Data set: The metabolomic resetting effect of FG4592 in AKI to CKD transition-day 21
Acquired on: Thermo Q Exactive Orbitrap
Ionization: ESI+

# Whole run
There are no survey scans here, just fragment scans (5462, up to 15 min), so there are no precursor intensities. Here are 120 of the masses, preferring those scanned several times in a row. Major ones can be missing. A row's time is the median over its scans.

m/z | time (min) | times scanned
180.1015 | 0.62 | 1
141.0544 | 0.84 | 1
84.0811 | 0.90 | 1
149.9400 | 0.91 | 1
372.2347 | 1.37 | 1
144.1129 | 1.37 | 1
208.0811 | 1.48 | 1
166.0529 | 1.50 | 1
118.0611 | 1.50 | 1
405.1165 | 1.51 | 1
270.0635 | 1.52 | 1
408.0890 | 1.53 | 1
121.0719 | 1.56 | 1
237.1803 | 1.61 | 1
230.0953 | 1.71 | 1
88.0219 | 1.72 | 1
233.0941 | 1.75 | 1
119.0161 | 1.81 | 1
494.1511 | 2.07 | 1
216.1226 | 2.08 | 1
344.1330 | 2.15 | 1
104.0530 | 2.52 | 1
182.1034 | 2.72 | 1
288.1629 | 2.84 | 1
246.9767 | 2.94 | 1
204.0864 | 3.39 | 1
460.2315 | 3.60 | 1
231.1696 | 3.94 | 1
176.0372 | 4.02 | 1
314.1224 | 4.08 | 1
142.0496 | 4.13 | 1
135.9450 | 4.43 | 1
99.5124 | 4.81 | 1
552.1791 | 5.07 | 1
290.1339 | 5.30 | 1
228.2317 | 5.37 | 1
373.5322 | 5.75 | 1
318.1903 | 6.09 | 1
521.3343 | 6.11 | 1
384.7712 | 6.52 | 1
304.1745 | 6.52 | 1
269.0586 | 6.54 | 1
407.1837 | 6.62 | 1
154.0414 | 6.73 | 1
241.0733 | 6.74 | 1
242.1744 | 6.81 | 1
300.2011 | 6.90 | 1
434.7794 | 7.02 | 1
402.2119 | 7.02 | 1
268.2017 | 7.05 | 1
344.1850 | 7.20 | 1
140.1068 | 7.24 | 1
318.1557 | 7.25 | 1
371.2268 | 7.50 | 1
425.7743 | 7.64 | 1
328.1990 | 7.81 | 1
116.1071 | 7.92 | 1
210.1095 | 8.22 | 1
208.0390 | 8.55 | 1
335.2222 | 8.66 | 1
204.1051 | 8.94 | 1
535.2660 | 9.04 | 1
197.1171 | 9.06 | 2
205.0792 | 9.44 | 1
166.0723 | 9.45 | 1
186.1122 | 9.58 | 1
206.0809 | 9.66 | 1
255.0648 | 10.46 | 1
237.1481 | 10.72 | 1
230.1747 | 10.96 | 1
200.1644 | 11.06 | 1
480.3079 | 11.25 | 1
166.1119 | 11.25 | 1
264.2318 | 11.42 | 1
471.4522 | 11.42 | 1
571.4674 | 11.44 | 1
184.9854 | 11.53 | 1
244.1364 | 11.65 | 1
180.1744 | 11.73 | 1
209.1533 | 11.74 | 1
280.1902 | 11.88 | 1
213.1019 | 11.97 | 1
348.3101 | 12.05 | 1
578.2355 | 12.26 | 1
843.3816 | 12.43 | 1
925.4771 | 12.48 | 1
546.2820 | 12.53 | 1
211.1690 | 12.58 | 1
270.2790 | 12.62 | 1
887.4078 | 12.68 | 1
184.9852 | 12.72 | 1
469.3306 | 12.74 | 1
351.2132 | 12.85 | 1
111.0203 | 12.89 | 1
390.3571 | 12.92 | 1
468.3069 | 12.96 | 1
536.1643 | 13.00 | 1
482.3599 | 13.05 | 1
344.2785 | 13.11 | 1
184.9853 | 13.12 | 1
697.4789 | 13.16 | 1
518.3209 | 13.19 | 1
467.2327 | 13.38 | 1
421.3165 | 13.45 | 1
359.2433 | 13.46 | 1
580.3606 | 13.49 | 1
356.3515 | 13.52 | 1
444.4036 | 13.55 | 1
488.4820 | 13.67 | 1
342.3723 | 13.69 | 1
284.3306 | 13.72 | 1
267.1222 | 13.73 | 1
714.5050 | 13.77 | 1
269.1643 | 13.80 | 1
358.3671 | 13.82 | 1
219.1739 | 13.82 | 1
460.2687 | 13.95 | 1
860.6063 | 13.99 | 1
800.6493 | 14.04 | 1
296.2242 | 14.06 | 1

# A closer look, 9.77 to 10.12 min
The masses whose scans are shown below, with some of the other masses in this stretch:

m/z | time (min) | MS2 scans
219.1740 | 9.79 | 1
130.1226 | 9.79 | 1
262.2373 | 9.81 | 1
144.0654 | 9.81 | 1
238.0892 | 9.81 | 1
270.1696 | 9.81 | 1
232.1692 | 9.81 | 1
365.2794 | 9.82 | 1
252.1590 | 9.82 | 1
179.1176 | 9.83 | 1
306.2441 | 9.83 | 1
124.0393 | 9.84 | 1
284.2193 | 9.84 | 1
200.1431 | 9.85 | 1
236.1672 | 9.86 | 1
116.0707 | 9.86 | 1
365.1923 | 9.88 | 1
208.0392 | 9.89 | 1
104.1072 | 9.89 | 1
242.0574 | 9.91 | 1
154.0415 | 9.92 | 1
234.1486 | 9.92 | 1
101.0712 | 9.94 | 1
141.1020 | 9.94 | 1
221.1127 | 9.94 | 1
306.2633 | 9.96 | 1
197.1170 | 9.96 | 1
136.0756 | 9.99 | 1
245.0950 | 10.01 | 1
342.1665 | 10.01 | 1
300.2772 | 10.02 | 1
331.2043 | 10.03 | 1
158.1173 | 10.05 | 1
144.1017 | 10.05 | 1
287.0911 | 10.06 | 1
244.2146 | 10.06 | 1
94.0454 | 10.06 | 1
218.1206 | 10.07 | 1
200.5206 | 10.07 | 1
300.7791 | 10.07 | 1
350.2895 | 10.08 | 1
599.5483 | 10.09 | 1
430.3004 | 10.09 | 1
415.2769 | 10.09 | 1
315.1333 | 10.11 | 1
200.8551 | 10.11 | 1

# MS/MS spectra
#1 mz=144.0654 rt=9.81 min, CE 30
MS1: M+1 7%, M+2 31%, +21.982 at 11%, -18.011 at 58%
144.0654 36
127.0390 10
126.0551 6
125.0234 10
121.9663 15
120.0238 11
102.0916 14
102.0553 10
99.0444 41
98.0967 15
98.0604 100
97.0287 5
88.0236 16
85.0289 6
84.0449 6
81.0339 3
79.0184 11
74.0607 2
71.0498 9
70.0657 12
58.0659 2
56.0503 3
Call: Ion formula C6H10NO3+; adduct and structure open. Estimated probability 0.98.
Peak formulas, by exact mass: 144.0654 = C6H10NO3+ (precursor); 127.0390 = C6H7O3+ (NH3 lost); 126.0551 = C6H8NO2+ (H2O lost); 102.0553 = C4H8NO2+ (C2H2O lost); 99.0444 = C5H7O2+ (CH3NO lost); 98.0604 = C5H8NO+ (CH2O2 lost); 97.0287 = C5H5O2+ (CH5NO lost); 85.0289 = C4H5O2+ (C2H5NO lost); 84.0449 = C4H6NO+ (C2H4O2 lost); 79.0184 = C5H3O+; 71.0498 = C4H7O+ (C2H3NO2 lost); 70.0657 = C4H8N+ (C2H2O3 lost)

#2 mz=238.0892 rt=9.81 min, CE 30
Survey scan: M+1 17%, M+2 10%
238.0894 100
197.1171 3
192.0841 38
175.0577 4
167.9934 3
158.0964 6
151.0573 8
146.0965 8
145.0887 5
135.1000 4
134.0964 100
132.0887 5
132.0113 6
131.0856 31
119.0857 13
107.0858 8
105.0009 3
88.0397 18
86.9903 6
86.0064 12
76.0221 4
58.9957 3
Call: C12H16NO2S+; most likely C12H15NO2S as [M+H]+. No structure assigned. Estimated probability 0.99. Likely class: Carboxylic acids and derivatives.
Peak formulas, by exact mass: 238.0894 = C12H16NO2S+ (precursor); 192.0841 = C11H14NS+ (CH2O2 lost); 175.0577 = C11H11S+ (CH5NO2 lost); 158.0964 = C11H12N+ (CH4O2S lost); 151.0573 = C9H11S+ (C3H5NO2 lost); 146.0965 = C10H12N+ (C2H4O2S lost); 134.0964 = C9H12N+; 132.0113 = C4H6NO2S+; 131.0856 = C10H11+; 119.0857 = C9H11+; 107.0858 = C8H11+; 88.0397 = C3H6NO2+; 86.9903 = C3H3OS+; 86.0064 = C3H4NS+; 76.0221 = C2H6NS+

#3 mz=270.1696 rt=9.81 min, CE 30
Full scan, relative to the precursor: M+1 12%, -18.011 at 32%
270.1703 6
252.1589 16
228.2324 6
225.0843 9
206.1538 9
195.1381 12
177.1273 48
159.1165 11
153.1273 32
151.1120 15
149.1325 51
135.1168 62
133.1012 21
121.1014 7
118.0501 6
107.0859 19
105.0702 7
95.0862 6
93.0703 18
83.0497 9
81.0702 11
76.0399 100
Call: C14H24NO4+; most likely C14H23NO4 as [M+H]+. No structure assigned. Estimated probability 0.70. Likely class: Carboxylic acids and derivatives.
Peak formulas, by exact mass: 270.1703 = C14H24NO4+ (precursor); 252.1589 = C14H22NO3+ (H2O lost); 206.1538 = C13H20NO+ (CH2O2 + H2O lost); 195.1381 = C12H19O2+ (C2H5NO2 lost); 177.1273 = C12H17O+ (C2H7NO3 lost); 159.1165 = C12H15+; 153.1273 = C10H17O+; 151.1120 = C10H15O+; 149.1325 = C11H17+; 135.1168 = C10H15+; 133.1012 = C10H13+; 121.1014 = C9H13+; 118.0501 = C4H8NO3+; 107.0859 = C8H11+; 105.0702 = C8H9+; 95.0862 = C7H11+; 93.0703 = C7H9+; 83.0497 = C5H7O+; 81.0702 = C6H9+; 76.0399 = C2H6NO2+
Ranked candidates for C14H23NO4 [M+H]+: CCCCCC1C(=O)CCC1CC(=O)NCC(=O)O (in silico) 0.12; not listed 0.88

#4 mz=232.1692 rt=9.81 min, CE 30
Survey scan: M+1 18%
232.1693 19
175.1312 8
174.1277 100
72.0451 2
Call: Ion formula C15H22NO+; adduct and structure open. Estimated probability 0.96.
Peak formulas, by exact mass: 232.1693 = C15H22NO+ (precursor); 174.1277 = C12H16N+ (C3H6O lost)

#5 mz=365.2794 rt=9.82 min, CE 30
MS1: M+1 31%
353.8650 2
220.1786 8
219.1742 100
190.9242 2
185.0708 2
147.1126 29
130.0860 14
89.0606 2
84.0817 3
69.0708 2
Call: C21H37N2O3+; most likely C21H36N2O3 as [M+H]+. No structure assigned. Estimated probability 0.99. Likely class: Carboxylic acids and derivatives.
Peak formulas, by exact mass: 219.1742 = C15H23O+; 147.1126 = C6H15N2O2+; 130.0860 = C6H12NO2+
Ranked candidates for C21H36N2O3 [M+H]+: CC(C)(C)c1cc(CNCCCCC(N)C(=O)O)cc(C(C)(C)C)c1O (in silico) 0.20; not listed 0.80

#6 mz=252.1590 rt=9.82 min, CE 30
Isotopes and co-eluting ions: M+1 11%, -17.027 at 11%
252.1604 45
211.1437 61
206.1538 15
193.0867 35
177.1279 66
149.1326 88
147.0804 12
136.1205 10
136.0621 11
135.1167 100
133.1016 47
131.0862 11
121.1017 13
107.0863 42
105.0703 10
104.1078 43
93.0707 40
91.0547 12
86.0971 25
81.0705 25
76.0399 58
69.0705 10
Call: Comes out with scan 3, and the two masses fit one molecule, C14H23NO4, as [M+H]+ there and [M+H-H2O]+ here. That would make the ion C14H22NO3+.
Peak formulas, by exact mass: 252.1604 = C14H22NO3+ (precursor); 206.1538 = C13H20NO+ (CH2O2 lost); 193.0867 = C11H13O3+ (C3H9N lost); 177.1279 = C12H17O+ (C2H5NO2 lost); 149.1326 = C11H17+; 147.0804 = C10H11O+; 135.1167 = C10H15+; 133.1016 = C10H13+; 131.0862 = C10H11+; 121.1017 = C9H13+; 107.0863 = C8H11+; 105.0703 = C8H9+; 104.1078 = C5H14NO+; 93.0707 = C7H9+; 91.0547 = C7H7+; 86.0971 = C5H12N+; 81.0705 = C6H9+; 76.0399 = C2H6NO2+; 69.0705 = C5H9+

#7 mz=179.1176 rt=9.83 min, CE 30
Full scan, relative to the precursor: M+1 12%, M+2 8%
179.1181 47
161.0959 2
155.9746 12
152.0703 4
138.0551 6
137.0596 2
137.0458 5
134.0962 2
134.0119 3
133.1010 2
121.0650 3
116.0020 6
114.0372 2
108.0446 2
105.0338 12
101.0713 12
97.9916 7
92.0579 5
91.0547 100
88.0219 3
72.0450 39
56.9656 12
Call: Ion formula C10H15N2O+; adduct and structure open. Estimated probability 0.96. Likely class: Benzene and substituted derivatives.
Peak formulas, by exact mass: 179.1181 = C10H15N2O+ (precursor); 105.0338 = C7H5O+ (C3H10N2 lost); 101.0713 = C4H9N2O+ (C6H6 lost); 91.0547 = C7H7+ (C3H8N2O lost); 72.0450 = C3H6NO+

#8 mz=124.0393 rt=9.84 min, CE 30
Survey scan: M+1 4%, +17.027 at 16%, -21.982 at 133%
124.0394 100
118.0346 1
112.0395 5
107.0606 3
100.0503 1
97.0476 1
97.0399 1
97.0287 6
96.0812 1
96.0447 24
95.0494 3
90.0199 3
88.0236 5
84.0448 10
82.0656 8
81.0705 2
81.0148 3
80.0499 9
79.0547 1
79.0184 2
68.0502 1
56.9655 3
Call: Ion formula C6H6NO2+; adduct and structure open. Estimated probability 1.00.
Peak formulas, by exact mass: 124.0394 = C6H6NO2+ (precursor); 97.0287 = C5H5O2+ (HCN lost); 96.0447 = C5H6NO+ (CO lost); 80.0499 = C5H6N+ (CO2 lost); 79.0184 = C5H3O+ (CH3NO lost); 68.0502 = C4H6N+ (C2O2 lost)

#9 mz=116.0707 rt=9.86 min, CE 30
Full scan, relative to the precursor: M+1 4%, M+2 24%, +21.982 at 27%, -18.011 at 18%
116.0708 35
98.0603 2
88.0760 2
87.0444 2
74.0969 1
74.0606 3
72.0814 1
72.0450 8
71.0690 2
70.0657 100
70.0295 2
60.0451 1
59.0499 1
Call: Ion formula C5H10NO2+; adduct and structure open. May be an in-source fragment. Estimated probability 1.00.
Peak formulas, by exact mass: 116.0708 = C5H10NO2+ (precursor); 72.0450 = C3H6NO+ (C2H4O lost); 70.0657 = C4H8N+ (CH2O2 lost)

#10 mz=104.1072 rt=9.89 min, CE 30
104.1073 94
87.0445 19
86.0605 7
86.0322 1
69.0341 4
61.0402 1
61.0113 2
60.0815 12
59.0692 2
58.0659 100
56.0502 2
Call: Ion formula C5H14NO+; adduct and structure open. Estimated probability 1.00. Likely class: Organonitrogen compounds.
Peak formulas, by exact mass: 104.1073 = C5H14NO+ (precursor); 60.0815 = C3H10N+ (C2H4O lost); 58.0659 = C3H8N+ (C2H6O lost)

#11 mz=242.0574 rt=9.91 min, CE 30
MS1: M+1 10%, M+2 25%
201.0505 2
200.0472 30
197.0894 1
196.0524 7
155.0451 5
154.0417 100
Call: C11H13ClNO3+; most likely C11H12ClNO3 as [M+H]+. No structure assigned. Estimated probability 0.99.
Peak formulas, by exact mass: 200.0472 = C9H11ClNO2+ (C2H2O lost); 196.0524 = C10H11ClNO+ (CH2O2 lost); 154.0417 = C8H9ClN+ (C3H4O3 lost)
Ranked candidates for C11H12ClNO3 [M+H]+: N-acetyl-4-chlorophenylalanine, CC(=O)NC(Cc1ccc(Cl)cc1)C(=O)O 0.19; 2-acetamido-3-(3-chlorophenyl)propanoic acid, CC(=O)NC(Cc1cccc(Cl)c1)C(=O)O 0.09; 2-acetamido-3-(2-chlorophenyl)propanoic acid, CC(=O)NC(Cc1ccccc1Cl)C(=O)O 0.07; not listed 0.65

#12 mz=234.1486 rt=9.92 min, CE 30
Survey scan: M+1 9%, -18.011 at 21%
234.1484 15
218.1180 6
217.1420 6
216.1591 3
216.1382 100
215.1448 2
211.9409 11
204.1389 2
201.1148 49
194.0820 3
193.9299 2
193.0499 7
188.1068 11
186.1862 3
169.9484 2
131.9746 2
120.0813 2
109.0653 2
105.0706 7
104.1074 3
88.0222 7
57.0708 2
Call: Ion formula C14H20NO2+; adduct and structure open. Estimated probability 1.00.
Peak formulas, by exact mass: 234.1484 = C14H20NO2+ (precursor); 218.1180 = C13H16NO2+ (CH4 lost); 216.1382 = C14H18NO+ (H2O lost); 201.1148 = C13H15NO+•; 188.1068 = C12H14NO+ (C2H6O lost); 105.0706 = C8H9+

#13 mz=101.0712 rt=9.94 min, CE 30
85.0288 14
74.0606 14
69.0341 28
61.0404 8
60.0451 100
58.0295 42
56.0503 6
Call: Ion formula C4H9N2O+; adduct and structure open. Estimated probability 0.99.
Peak formulas, by exact mass: 74.0606 = C3H8NO+ (HCN lost); 60.0451 = C2H6NO+ (C2H3N lost); 58.0295 = C2H4NO+ (C2H5N lost); 56.0503 = C3H6N+ (CH3NO lost)

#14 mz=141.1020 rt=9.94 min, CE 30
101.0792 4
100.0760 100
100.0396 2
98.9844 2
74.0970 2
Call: Ion formula C7H13N2O+; adduct and structure open. Estimated probability 1.00.
Peak formulas, by exact mass: 100.0760 = C5H10NO+ (C2H3N lost)

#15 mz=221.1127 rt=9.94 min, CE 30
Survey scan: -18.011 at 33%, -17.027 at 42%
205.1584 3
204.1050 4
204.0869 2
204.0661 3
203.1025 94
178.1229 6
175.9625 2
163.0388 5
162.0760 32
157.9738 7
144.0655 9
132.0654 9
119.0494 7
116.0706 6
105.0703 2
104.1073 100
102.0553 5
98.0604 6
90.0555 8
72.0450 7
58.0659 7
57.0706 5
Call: C8H17N2O5+; most likely C8H16N2O5 as [M+H]+. No structure assigned. Estimated probability 0.85.
Peak formulas, by exact mass: 203.1025 = C8H15N2O4+ (H2O lost); 162.0760 = C6H12NO4+ (C2H5NO lost); 144.0655 = C6H10NO3+ (C2H7NO2 lost); 132.0654 = C5H10NO3+ (C3H7NO2 lost); 116.0706 = C5H10NO2+; 104.1073 = C5H14NO+; 102.0553 = C4H8NO2+; 98.0604 = C5H8NO+; 90.0555 = C3H8NO2+; 72.0450 = C3H6NO+; 58.0659 = C3H8N+; 57.0706 = C4H9+
Ranked candidates for C8H16N2O5 [M+H]+: 5-amino-2-(2,3-dihydroxypropylamino)-5-oxopentanoic acid, NC(=O)CCC(NCC(O)CO)C(=O)O 0.08; CC(NC(CCC(N)=O)C(=O)O)C(O)O 0.06; not listed 0.86

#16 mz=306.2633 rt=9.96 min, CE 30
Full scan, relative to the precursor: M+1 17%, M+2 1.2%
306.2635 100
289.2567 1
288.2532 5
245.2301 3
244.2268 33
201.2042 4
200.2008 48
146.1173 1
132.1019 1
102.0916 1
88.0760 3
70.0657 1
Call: C16H36NO4+; most likely C16H35NO4 as [M+H]+. No structure assigned. Estimated probability 0.98.
Peak formulas, by exact mass: 306.2635 = C16H36NO4+ (precursor); 288.2532 = C16H34NO3+ (H2O lost); 244.2268 = C14H30NO2+ (C2H6O2 lost); 200.2008 = C12H26NO+; 88.0760 = C4H10NO+

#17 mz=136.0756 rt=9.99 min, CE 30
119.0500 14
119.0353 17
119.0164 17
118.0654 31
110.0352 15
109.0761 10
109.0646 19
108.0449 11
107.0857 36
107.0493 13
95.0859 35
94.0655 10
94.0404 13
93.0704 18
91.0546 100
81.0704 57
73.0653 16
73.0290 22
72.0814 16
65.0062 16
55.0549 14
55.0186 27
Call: Ion formula C8H10NO+; adduct and structure open. Estimated probability 0.99.
Peak formulas, by exact mass: 119.0500 = C8H7O+ (NH3 lost); 118.0654 = C8H8N+ (H2O lost); 109.0646 = C7H9O+ (HCN lost); 108.0449 = C6H6NO+ (C2H4 lost); 107.0493 = C7H7O+ (CH3N lost); 94.0655 = C6H8N+ (C2H2O lost); 93.0704 = C7H9+ (HNCO lost); 91.0546 = C7H7+ (CH3NO lost); 81.0704 = C6H9+ (C2HNO lost); 55.0549 = C4H7+ (C4H3NO lost); 55.0186 = C3H3O+ (C5H7N lost)

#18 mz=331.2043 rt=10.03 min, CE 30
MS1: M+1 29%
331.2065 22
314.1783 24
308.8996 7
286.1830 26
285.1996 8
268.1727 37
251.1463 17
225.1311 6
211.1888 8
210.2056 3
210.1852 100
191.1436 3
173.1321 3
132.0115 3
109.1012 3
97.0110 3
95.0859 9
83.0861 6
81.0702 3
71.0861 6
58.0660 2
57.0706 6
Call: Ion formula C16H31N2O3S+; adduct and structure open. Estimated probability 0.96. Likely class: Carboxylic acids and derivatives.
Peak formulas, by exact mass: 331.2065 = C16H31N2O3S+ (precursor); 314.1783 = C16H28NO3S+ (NH3 lost); 286.1830 = C15H28NO2S+ (CH3NO lost); 285.1996 = C15H29N2OS+ (CH2O2 lost); 268.1727 = C15H26NOS+ (CH5NO2 lost); 251.1463 = C15H23OS+; 225.1311 = C13H21OS+; 210.1852 = C13H24NO+; 95.0859 = C7H11+; 83.0861 = C6H11+; 71.0861 = C5H11+; 57.0706 = C4H9+

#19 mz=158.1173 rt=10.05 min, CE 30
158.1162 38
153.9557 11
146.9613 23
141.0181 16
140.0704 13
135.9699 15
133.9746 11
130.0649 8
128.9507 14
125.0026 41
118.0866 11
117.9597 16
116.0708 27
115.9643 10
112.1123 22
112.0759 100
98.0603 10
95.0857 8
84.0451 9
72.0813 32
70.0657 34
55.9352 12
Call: C8H16NO2+; most likely C8H15NO2 as [M+H]+. No structure assigned. Estimated probability 0.94.
Peak formulas, by exact mass: 158.1162 = C8H16NO2+ (precursor); 118.0866 = C5H12NO2+ (C3H4 lost); 116.0708 = C5H10NO2+ (C3H6 lost); 112.1123 = C7H14N+ (CH2O2 lost); 112.0759 = C6H10NO+ (C2H6O lost); 98.0603 = C5H8NO+ (C3H8O lost); 95.0857 = C7H11+ (CH5NO2 lost); 84.0451 = C4H6NO+ (C4H10O lost); 72.0813 = C4H10N+ (C4H6O2 lost); 70.0657 = C4H8N+ (C4H8O2 lost)

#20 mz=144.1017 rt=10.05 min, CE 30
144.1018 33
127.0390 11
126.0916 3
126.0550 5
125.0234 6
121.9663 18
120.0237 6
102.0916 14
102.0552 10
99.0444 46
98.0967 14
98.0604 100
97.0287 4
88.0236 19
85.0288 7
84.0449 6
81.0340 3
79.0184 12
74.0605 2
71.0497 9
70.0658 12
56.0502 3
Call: Ion formula C7H14NO2+; adduct and structure open. Estimated probability 0.99.
Peak formulas, by exact mass: 144.1018 = C7H14NO2+ (precursor); 102.0916 = C5H12NO+ (C2H2O lost); 102.0552 = C4H8NO2+ (C3H6 lost); 99.0444 = C5H7O2+ (C2H7N lost); 98.0967 = C6H12N+ (CH2O2 lost); 98.0604 = C5H8NO+ (C2H6O lost); 85.0288 = C4H5O2+ (C3H9N lost); 84.0449 = C4H6NO+ (C3H8O lost); 79.0184 = C5H3O+; 71.0497 = C4H7O+ (C3H7NO lost); 70.0658 = C4H8N+ (C3H6O2 lost)

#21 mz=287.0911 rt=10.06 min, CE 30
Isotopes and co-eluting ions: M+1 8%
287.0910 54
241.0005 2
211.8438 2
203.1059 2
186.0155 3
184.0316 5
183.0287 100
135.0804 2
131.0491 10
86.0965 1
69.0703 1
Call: C16H15O5+; most likely C16H14O5 as [M+H]+. No structure assigned. Estimated probability 0.99.
Peak formulas, by exact mass: 287.0910 = C16H15O5+ (precursor); 183.0287 = C8H7O5+; 131.0491 = C9H7O+

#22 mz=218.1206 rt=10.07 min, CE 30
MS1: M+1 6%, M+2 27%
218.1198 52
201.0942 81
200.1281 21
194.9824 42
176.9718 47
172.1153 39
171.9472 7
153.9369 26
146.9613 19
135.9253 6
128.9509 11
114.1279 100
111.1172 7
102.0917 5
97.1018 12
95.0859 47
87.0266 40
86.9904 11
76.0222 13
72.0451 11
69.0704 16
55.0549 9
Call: C10H20NO2S+; most likely C10H19NO2S as [M+H]+. No structure assigned. Estimated probability 0.94. Likely class: Carboxylic acids and derivatives.
Peak formulas, by exact mass: 218.1198 = C10H20NO2S+ (precursor); 201.0942 = C10H17O2S+ (NH3 lost); 172.1153 = C9H18NS+ (CH2O2 lost); 114.1279 = C7H16N+; 111.1172 = C8H15+; 102.0917 = C5H12NO+; 97.1018 = C7H13+; 95.0859 = C7H11+; 87.0266 = C4H7S+; 86.9904 = C3H3OS+; 76.0222 = C2H6NS+; 72.0451 = C3H6NO+; 69.0704 = C5H9+; 55.0549 = C4H7+
Ranked candidates for C10H19NO2S [M+H]+: 2-hexyl-1,3-thiazolidine-4-carboxylic acid, CCCCCCC1NC(C(=O)O)CS1 0.38; not listed 0.62

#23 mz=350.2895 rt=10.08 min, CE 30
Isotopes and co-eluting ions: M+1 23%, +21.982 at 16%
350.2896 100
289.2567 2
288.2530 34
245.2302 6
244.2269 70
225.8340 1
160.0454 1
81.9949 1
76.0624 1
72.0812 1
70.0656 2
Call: Ion formula C18H40NO5+; adduct and structure open. Estimated probability 0.91.
Peak formulas, by exact mass: 350.2896 = C18H40NO5+ (precursor); 288.2530 = C16H34NO3+ (C2H6O2 lost); 244.2269 = C14H30NO2+

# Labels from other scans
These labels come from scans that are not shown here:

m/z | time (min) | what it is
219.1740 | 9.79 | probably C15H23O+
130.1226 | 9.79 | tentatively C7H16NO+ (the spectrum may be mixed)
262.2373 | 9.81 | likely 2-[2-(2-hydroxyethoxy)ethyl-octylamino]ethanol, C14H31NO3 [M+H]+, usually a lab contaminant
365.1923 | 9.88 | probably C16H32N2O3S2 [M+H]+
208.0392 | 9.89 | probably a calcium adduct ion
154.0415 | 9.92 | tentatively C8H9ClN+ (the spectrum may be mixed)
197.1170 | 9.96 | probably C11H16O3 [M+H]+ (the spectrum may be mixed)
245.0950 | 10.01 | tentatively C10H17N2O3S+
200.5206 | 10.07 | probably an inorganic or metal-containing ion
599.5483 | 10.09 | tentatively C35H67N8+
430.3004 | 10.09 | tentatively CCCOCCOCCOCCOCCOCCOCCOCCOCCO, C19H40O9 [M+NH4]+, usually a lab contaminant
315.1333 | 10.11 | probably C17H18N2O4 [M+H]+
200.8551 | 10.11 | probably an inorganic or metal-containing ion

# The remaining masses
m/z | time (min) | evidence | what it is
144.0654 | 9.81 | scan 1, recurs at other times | C6H10NO3+ (perhaps background, or a peak's tail)
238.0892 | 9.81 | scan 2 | probably C12H15NO2S [M+H]+
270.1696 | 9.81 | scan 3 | probably C14H23NO4 [M+H]+
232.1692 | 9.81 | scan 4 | C15H22NO+
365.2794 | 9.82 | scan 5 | probably C21H36N2O3 [M+H]+
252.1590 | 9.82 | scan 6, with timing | probably [M+H-H2O]+ of the molecule that gives 270.1696 (C14H23NO4)
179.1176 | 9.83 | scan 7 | C10H15N2O+
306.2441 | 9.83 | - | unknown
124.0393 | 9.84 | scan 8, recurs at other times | C6H6NO2+ (perhaps background, or a peak's tail)
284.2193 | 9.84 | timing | probably [M+Na]+ of the molecule that gives 262.2373 (C14H31NO3), usually a lab contaminant
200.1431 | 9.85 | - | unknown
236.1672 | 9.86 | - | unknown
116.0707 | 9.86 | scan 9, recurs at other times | C5H10NO2+ (perhaps background, or a peak's tail)
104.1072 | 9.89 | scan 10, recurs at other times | C5H14NO+ (perhaps background, or a peak's tail)
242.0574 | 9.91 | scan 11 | probably C11H12ClNO3 [M+H]+
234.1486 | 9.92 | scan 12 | C14H20NO2+
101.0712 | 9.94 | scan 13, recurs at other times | C4H9N2O+ (perhaps background, or a peak's tail)
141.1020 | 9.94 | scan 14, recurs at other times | C7H13N2O+ (perhaps background, or a peak's tail)
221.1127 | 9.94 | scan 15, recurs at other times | probably C8H16N2O5 [M+H]+ (perhaps background, or a peak's tail)
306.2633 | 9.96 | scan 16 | probably C16H35NO4 [M+H]+, in a PEG-type series, so probably a contaminant
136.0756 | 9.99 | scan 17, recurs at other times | C8H10NO+ (perhaps background, or a peak's tail)
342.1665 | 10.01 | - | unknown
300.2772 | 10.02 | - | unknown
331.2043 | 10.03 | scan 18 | C16H31N2O3S+
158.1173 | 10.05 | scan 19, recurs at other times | probably C8H15NO2 [M+H]+ (perhaps background, or a peak's tail)
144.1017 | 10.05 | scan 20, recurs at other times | C7H14NO2+ (perhaps background, or a peak's tail)
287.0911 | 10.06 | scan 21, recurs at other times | probably C16H14O5 [M+H]+ (perhaps background, or a peak's tail)
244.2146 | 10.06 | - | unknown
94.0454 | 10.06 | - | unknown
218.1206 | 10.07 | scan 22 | probably C10H19NO2S [M+H]+
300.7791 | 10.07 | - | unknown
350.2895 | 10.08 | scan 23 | C18H40NO5+, in a PEG-type series, so probably a contaminant
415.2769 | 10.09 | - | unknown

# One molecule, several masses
- At 9.81 min, 2 masses probably come from one molecule, likely 2-[2-(2-hydroxyethoxy)ethyl-octylamino]ethanol (C14H31NO3), usually a lab contaminant: 262.2373 [M+H]+ and 284.2193 [M+Na]+.
- At 9.81 min, 2 masses probably come from one molecule, C14H23NO4: 270.1696 [M+H]+ and 252.1590 [M+H-H2O]+.